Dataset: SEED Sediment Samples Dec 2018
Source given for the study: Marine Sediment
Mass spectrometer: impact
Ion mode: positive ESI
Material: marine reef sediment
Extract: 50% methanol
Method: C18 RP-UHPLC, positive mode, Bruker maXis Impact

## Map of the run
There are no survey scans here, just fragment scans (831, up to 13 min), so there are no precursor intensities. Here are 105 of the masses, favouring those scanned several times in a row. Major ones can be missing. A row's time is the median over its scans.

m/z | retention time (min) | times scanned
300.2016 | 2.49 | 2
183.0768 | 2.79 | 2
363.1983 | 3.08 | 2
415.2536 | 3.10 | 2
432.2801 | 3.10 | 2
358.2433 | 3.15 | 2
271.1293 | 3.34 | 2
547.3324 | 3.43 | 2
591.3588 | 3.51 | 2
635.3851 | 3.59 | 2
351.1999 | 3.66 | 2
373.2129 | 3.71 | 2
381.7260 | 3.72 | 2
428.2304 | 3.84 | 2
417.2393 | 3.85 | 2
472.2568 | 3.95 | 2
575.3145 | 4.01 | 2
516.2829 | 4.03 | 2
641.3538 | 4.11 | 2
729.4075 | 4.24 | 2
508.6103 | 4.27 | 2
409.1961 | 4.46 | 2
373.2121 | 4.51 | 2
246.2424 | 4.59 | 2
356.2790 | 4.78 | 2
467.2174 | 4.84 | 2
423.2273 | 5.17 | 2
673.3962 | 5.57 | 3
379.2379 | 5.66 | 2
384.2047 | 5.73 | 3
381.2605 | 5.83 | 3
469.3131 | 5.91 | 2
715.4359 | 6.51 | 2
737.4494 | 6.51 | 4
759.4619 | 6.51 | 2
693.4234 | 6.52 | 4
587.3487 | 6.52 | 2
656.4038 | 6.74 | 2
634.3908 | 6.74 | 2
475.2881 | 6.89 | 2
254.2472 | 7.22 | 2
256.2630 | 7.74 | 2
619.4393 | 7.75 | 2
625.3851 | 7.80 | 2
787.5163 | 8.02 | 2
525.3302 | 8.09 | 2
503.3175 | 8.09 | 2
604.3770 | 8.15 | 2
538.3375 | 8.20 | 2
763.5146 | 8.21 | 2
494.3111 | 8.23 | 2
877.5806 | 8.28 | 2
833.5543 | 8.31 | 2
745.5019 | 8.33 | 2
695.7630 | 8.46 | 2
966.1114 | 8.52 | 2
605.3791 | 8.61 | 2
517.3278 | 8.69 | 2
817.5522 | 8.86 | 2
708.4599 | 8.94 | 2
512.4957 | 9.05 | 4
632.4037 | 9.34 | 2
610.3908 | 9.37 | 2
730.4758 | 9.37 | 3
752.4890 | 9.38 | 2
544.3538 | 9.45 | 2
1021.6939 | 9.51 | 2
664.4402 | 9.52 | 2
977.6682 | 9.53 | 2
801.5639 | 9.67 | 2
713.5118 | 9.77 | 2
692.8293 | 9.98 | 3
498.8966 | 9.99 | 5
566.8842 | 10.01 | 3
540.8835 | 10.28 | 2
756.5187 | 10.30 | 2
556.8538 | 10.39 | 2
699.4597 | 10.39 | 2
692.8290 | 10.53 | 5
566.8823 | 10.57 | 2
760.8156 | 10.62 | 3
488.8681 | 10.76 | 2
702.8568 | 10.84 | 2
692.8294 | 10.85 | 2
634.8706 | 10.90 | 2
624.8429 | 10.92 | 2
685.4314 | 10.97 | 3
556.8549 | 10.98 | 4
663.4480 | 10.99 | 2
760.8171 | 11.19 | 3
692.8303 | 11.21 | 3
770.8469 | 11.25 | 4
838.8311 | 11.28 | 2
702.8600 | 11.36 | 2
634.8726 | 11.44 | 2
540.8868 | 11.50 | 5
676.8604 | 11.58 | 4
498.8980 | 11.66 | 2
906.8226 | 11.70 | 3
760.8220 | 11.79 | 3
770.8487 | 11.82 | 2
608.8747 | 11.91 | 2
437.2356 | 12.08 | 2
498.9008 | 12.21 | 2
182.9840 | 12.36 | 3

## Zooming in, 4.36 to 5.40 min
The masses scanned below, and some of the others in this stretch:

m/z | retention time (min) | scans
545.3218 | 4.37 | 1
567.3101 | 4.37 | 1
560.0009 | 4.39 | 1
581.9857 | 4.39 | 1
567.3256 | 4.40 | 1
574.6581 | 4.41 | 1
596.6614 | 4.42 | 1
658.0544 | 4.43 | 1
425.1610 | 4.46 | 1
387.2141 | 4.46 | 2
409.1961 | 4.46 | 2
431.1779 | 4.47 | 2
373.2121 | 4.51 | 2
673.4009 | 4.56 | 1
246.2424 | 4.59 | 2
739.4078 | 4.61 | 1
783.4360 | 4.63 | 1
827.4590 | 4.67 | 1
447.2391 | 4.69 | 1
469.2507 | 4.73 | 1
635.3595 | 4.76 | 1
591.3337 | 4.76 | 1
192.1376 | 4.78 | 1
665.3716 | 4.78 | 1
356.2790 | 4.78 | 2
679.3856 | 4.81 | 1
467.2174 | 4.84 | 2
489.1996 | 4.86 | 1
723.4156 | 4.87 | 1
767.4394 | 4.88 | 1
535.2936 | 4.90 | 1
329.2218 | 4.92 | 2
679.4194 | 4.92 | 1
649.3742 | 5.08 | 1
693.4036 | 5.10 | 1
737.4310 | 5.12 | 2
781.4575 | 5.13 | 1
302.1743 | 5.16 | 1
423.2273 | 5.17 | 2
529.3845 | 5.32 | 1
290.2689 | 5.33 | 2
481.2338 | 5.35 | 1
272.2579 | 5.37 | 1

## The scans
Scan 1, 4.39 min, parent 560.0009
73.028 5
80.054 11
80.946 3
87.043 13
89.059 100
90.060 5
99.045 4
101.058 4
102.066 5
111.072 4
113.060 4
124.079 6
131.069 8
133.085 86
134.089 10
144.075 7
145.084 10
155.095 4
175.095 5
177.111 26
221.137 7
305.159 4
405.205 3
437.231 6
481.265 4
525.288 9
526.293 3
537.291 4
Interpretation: By mass alone: 102.066 C3H8N3O+, 89.059 C4H9O2+, 73.028 C3H5O2+. Possible markers: 89.059 (polyethylene glycol unit).

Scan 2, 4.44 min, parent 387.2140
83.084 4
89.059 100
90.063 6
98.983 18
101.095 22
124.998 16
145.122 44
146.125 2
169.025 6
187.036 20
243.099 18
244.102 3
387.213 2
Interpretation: [M+H]+ of C16H35O8P, probably bis[2-(2-butoxyethoxy)ethyl] hydrogen phosphate, CCCCOCCOCCOP(=O)(O)OCCOCCOCCCC. Estimated probability 0.70.
Assigned peaks: 89.059: C4H9O2+; 98.983: H4O4P+; 101.095: C6H13O+ (piece *CCOCCCC); 145.122: C8H17O2+ (piece *CCOCCOCCCC); 169.025: C4H10O5P+; 187.036: C4H12O6P+; 243.099: C8H20O6P+ (piece *OP(=O)(O)OCCOCCOCCCC); 387.213: C16H36O8P+ (precursor)
Structure candidates for C16H35O8P [M+H]+, most likely first: 70% bis[2-(2-butoxyethoxy)ethyl] hydrogen phosphate, CCCCOCCOCCOP(=O)(O)OCCOCCOCCCC; 30% other

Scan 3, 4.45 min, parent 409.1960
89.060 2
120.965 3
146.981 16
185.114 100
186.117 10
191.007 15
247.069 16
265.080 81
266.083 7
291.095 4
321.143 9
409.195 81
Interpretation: Elutes with scan 2, and together they fit one molecule, C16H35O8P, as [M+H]+ there and [M+Na]+ here. Tentatively bis[2-(2-butoxyethoxy)ethyl] hydrogen phosphate, CCCCOCCOCCOP(=O)(O)OCCOCCOCCCC (C16H35O8P, [M+Na]+). Estimated probability 0.69.
Assigned peaks: 146.981: C2H5NaO4P+; 185.114: C8H18NaO3+; 191.007: C4H9NaO5P+; 265.080: C8H19NaO6P+; 321.143: C12H27NaO6P+ loss of C4H8O2; 409.195: C16H35NaO8P+ (precursor)
Structure candidates for C16H35O8P [M+Na]+, most likely first: 69% bis[2-(2-butoxyethoxy)ethyl] hydrogen phosphate, CCCCOCCOCCOP(=O)(O)OCCOCCOCCCC; 31% other

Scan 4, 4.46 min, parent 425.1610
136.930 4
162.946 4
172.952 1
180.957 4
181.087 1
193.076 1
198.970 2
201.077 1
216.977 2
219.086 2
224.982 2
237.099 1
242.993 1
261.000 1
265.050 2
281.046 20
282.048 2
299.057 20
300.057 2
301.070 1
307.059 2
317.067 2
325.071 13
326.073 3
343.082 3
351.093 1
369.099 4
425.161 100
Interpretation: Likely metal adduct ion. Estimated probability 0.51.

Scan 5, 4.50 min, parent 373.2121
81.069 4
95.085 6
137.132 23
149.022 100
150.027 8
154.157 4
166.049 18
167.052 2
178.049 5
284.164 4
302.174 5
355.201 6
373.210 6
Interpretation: C21H29N2O4+; most likely C21H28N2O4 as [M+H]+. No structure assigned. Estimated probability 0.96.
Assigned peaks: 81.069: C6H9+; 95.085: C7H11+; 137.132: C10H17+; 149.022: C8H5O3+; 302.174: C18H24NO3+ loss of C3H5NO; 355.201: C21H27N2O3+ loss of H2O; 373.210: C21H29N2O4+ (precursor)

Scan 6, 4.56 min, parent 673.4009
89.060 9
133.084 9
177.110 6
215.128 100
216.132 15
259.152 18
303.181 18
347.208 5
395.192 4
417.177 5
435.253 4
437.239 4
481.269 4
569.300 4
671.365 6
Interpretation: C31H61O15+; most likely C31H60O15 as [M+H]+. No structure assigned. Estimated probability 0.93.
Assigned peaks: 89.060: C4H9O2+; 215.128: C11H19O4+; 395.192: C17H31O10+
Structure candidates for C31H60O15 [M+H]+, most likely first: 18% O=C(O)CCCCCCCC(=O)OCCOCCOCCOCCOCCOCCOCCOCCOCCOCCOCCO (in silico); 82% other

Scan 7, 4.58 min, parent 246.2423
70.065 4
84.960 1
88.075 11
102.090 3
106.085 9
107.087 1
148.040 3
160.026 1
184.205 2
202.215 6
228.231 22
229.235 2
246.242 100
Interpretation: Ion formula C14H32NO2+; adduct and structure open. Estimated probability 1.00.
Assigned peaks: 184.205: C12H26N+ loss of C2H6O2; 228.231: C14H30NO+ loss of H2O; 246.242: C14H32NO2+ (precursor)

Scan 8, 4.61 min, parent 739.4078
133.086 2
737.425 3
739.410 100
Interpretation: Ion formula C33H64NaO16+; adduct and structure open. Another ion of the same compound would help confirm this.

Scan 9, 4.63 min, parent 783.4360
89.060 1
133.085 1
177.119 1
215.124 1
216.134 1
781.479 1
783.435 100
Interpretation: C35H68NaO17+; most likely C35H68O17 as [M+Na]+. No structure assigned. Another ion of the same compound would help confirm this. Estimated probability 0.90.
Assigned peaks: 89.060: C4H9O2+; 133.085: C6H13O3+; 215.124: C9H20NaO4+; 783.435: C35H68NaO17+ (precursor)

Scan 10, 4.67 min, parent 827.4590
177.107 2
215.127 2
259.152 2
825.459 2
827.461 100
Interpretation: Ion formula probably C37H72NaO18+. Another ion of the same compound would help confirm this.

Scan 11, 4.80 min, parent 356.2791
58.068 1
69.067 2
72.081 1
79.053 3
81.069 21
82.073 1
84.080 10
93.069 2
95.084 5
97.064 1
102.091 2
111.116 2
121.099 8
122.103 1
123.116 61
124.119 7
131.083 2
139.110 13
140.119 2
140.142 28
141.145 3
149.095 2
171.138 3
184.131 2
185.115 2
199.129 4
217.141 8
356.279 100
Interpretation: C20H38NO4+; most likely C20H37NO4 as [M+H]+. No structure assigned. Estimated probability 0.97. Likely class: Fatty Acyls.
Assigned peaks: 81.069: C6H9+; 84.080: C5H10N+; 95.084: C7H11+; 123.116: C9H15+; 140.142: C9H18N+; 171.138: C10H19O2+; 356.279: C20H38NO4+ (precursor)
Structure candidates for C20H37NO4 [M+H]+, most likely first: 20% COC(=O)CCCCCCCCC(=O)OC1CC(C)(C)NC(C)(C)C1 (in silico); 80% other

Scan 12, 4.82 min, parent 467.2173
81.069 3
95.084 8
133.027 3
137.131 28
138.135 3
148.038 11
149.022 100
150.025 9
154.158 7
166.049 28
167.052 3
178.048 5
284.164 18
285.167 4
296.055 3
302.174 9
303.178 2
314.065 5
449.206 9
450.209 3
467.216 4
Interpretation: Ion formula probably C26H31N2O6+. Another ion of the same compound would help confirm this. Estimated probability 0.73.
Assigned peaks: 95.084: C7H11+; 137.131: C10H17+; 148.038: C8H6NO2+; 149.022: C8H5O3+; 154.158: C10H20N+; 166.049: C8H8NO3+; 284.164: C18H22NO2+; 302.174: C18H24NO3+; 314.065: C16H12NO6+; 449.206: C26H29N2O5+ loss of H2O; 467.216: C26H31N2O6+ (precursor)

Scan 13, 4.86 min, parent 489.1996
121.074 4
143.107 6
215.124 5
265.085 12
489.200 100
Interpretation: Ion formula probably C26H30N2NaO6+. This scan alone may not settle the call. Estimated probability 0.79.
Assigned peaks: 121.074: C5H10N2Na+; 143.107: C8H15O2+; 265.085: C17H13O3+; 489.200: C26H30N2NaO6+ (precursor)

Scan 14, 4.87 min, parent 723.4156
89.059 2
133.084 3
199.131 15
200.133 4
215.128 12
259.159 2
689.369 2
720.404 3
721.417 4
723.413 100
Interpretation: Ion formula probably C35H63O15+. This scan alone may not settle the call.

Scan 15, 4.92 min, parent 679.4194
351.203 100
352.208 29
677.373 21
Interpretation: Ion formula probably C40H56N4NaO4+. Estimated probability 0.56.

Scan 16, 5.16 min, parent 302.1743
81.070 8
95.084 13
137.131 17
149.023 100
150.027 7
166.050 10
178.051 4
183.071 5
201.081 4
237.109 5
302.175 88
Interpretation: Formula candidates: C18H24NO3+, score 0.41. By mass alone: 81.070 C6H9+.

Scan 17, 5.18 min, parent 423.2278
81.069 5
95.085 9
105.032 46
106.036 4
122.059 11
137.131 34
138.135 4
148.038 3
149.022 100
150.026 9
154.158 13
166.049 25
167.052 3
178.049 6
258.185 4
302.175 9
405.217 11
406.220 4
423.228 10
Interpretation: C25H31N2O4+; most likely C25H30N2O4 as [M+H]+. No structure assigned. Estimated probability 0.91. Likely class: Benzene and substituted derivatives. This scan alone may not settle the call.
Assigned peaks: 81.069: C6H9+; 95.085: C7H11+; 105.032: C7H5O+; 122.059: C7H8NO+; 137.131: C10H17+; 149.022: C8H5O3+; 154.158: C10H20N+; 166.049: C8H8NO3+; 178.049: C9H8NO3+; 258.185: C17H24NO+; 302.175: C18H24NO3+; 405.217: C25H29N2O3+ loss of H2O; 423.228: C25H31N2O4+ (precursor)

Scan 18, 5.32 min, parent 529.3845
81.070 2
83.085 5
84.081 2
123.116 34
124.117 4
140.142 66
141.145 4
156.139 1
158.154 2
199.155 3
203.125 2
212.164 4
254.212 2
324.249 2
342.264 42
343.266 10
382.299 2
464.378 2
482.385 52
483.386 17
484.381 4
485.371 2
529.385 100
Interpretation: Ion formula probably C28H53N2O7+. Estimated probability 0.58.
Assigned peaks: 83.085: C6H11+; 123.116: C9H15+; 140.142: C9H18N+; 212.164: C12H22NO2+; 342.264: C19H36NO4+; 529.385: C28H53N2O7+ (precursor)

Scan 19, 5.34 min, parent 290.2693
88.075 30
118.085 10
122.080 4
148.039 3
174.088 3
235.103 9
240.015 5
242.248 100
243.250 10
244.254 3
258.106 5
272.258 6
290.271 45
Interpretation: Ion formula probably C16H36NO3+. Estimated probability 0.50.
Assigned peaks: 88.075: C4H10NO+; 118.085: C5H12NO2+; 242.248: C15H32NO+ loss of CH4O2; 272.258: C16H34NO2+ loss of H2O; 290.271: C16H36NO3+ (precursor)
Structure candidates for C16H36NO3 [M]+, most likely first: 43% dodecyl-hydroxy-bis(2-hydroxyethyl)azanium, CCCCCCCCCCCC[N+](O)(CCO)CCO; 57% other

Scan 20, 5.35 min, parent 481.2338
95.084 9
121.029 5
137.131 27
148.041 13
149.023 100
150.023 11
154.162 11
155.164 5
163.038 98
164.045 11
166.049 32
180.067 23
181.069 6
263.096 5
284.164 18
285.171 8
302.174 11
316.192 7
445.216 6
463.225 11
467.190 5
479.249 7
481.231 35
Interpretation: C27H33N2O6+; most likely C27H32N2O6 as [M+H]+. No structure assigned. Estimated probability 0.99.
Assigned peaks: 121.029: C7H5O2+; 149.023: C8H5O3+; 163.038: C9H7O3+; 166.049: C8H8NO3+; 180.067: C12H8N2+•; 284.164: C18H22NO2+; 302.174: C18H24NO3+; 481.231: C27H33N2O6+ (precursor)

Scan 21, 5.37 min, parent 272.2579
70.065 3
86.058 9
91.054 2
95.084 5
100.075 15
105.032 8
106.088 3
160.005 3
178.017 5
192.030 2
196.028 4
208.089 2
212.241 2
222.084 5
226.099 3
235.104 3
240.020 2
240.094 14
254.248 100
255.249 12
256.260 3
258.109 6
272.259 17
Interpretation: Ion formula C16H34NO2+; adduct and structure open. Estimated probability 1.00.
Assigned peaks: 254.248: C16H32NO+ loss of H2O; 272.259: C16H34NO2+ (precursor)

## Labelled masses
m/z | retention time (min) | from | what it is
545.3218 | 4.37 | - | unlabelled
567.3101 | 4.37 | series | probably a PEG-type polymer or detergent, in a series with steps of C2H4O
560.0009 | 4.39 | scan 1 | unlabelled
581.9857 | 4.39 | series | probably a PEG-type polymer or detergent, in a series with steps of C2H4O
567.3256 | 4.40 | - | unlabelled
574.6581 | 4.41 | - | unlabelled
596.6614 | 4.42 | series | probably a PEG-type polymer or detergent, in a series with steps of C2H4O
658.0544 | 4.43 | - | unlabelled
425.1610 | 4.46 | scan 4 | probably a metal adduct ion
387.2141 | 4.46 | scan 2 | likely bis[2-(2-butoxyethoxy)ethyl] hydrogen phosphate, C16H35O8P [M+H]+, usually a lab contaminant
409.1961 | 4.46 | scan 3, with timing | probably [M+Na]+ of the molecule that gives 387.2141 (C16H35O8P), usually a lab contaminant
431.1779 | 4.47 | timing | probably [M+2Na-H]+ of the molecule that gives 387.2141 (C16H35O8P), usually a lab contaminant
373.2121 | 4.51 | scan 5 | probably C21H28N2O4 [M+H]+
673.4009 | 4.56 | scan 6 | probably C31H60O15 [M+H]+
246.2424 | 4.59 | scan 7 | C14H32NO2+
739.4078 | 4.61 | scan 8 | probably C33H64NaO16+
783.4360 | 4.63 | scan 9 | probably C35H68O17 [M+Na]+
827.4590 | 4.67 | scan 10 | tentatively C37H72NaO18+
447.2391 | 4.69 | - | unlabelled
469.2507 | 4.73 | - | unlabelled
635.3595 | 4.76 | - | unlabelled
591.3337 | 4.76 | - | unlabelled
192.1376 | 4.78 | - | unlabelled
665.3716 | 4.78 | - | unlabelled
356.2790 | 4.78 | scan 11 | probably C20H37NO4 [M+H]+
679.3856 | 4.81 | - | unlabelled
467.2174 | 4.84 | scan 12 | tentatively C26H31N2O6+
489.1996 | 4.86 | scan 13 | tentatively C26H30N2NaO6+
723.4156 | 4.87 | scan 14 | tentatively C35H63O15+
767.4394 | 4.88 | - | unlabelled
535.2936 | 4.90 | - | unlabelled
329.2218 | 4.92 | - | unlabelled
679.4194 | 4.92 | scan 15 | tentatively C40H56N4NaO4+
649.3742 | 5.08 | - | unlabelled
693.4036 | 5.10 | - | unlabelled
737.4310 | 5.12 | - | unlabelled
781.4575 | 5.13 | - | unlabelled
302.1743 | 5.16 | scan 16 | unlabelled
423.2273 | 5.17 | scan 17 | probably C25H30N2O4 [M+H]+
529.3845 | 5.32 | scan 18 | tentatively C28H53N2O7+
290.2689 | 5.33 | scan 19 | tentatively C16H36NO3+
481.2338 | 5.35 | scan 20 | probably C27H32N2O6 [M+H]+
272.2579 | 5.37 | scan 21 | C16H34NO2+

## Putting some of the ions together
- At 4.46 min, 3 masses probably come from one molecule, likely bis[2-(2-butoxyethoxy)ethyl] hydrogen phosphate (C16H35O8P), usually a lab contaminant: 387.2141 [M+H]+, 409.1961 [M+Na]+ and 431.1779 [M+2Na-H]+.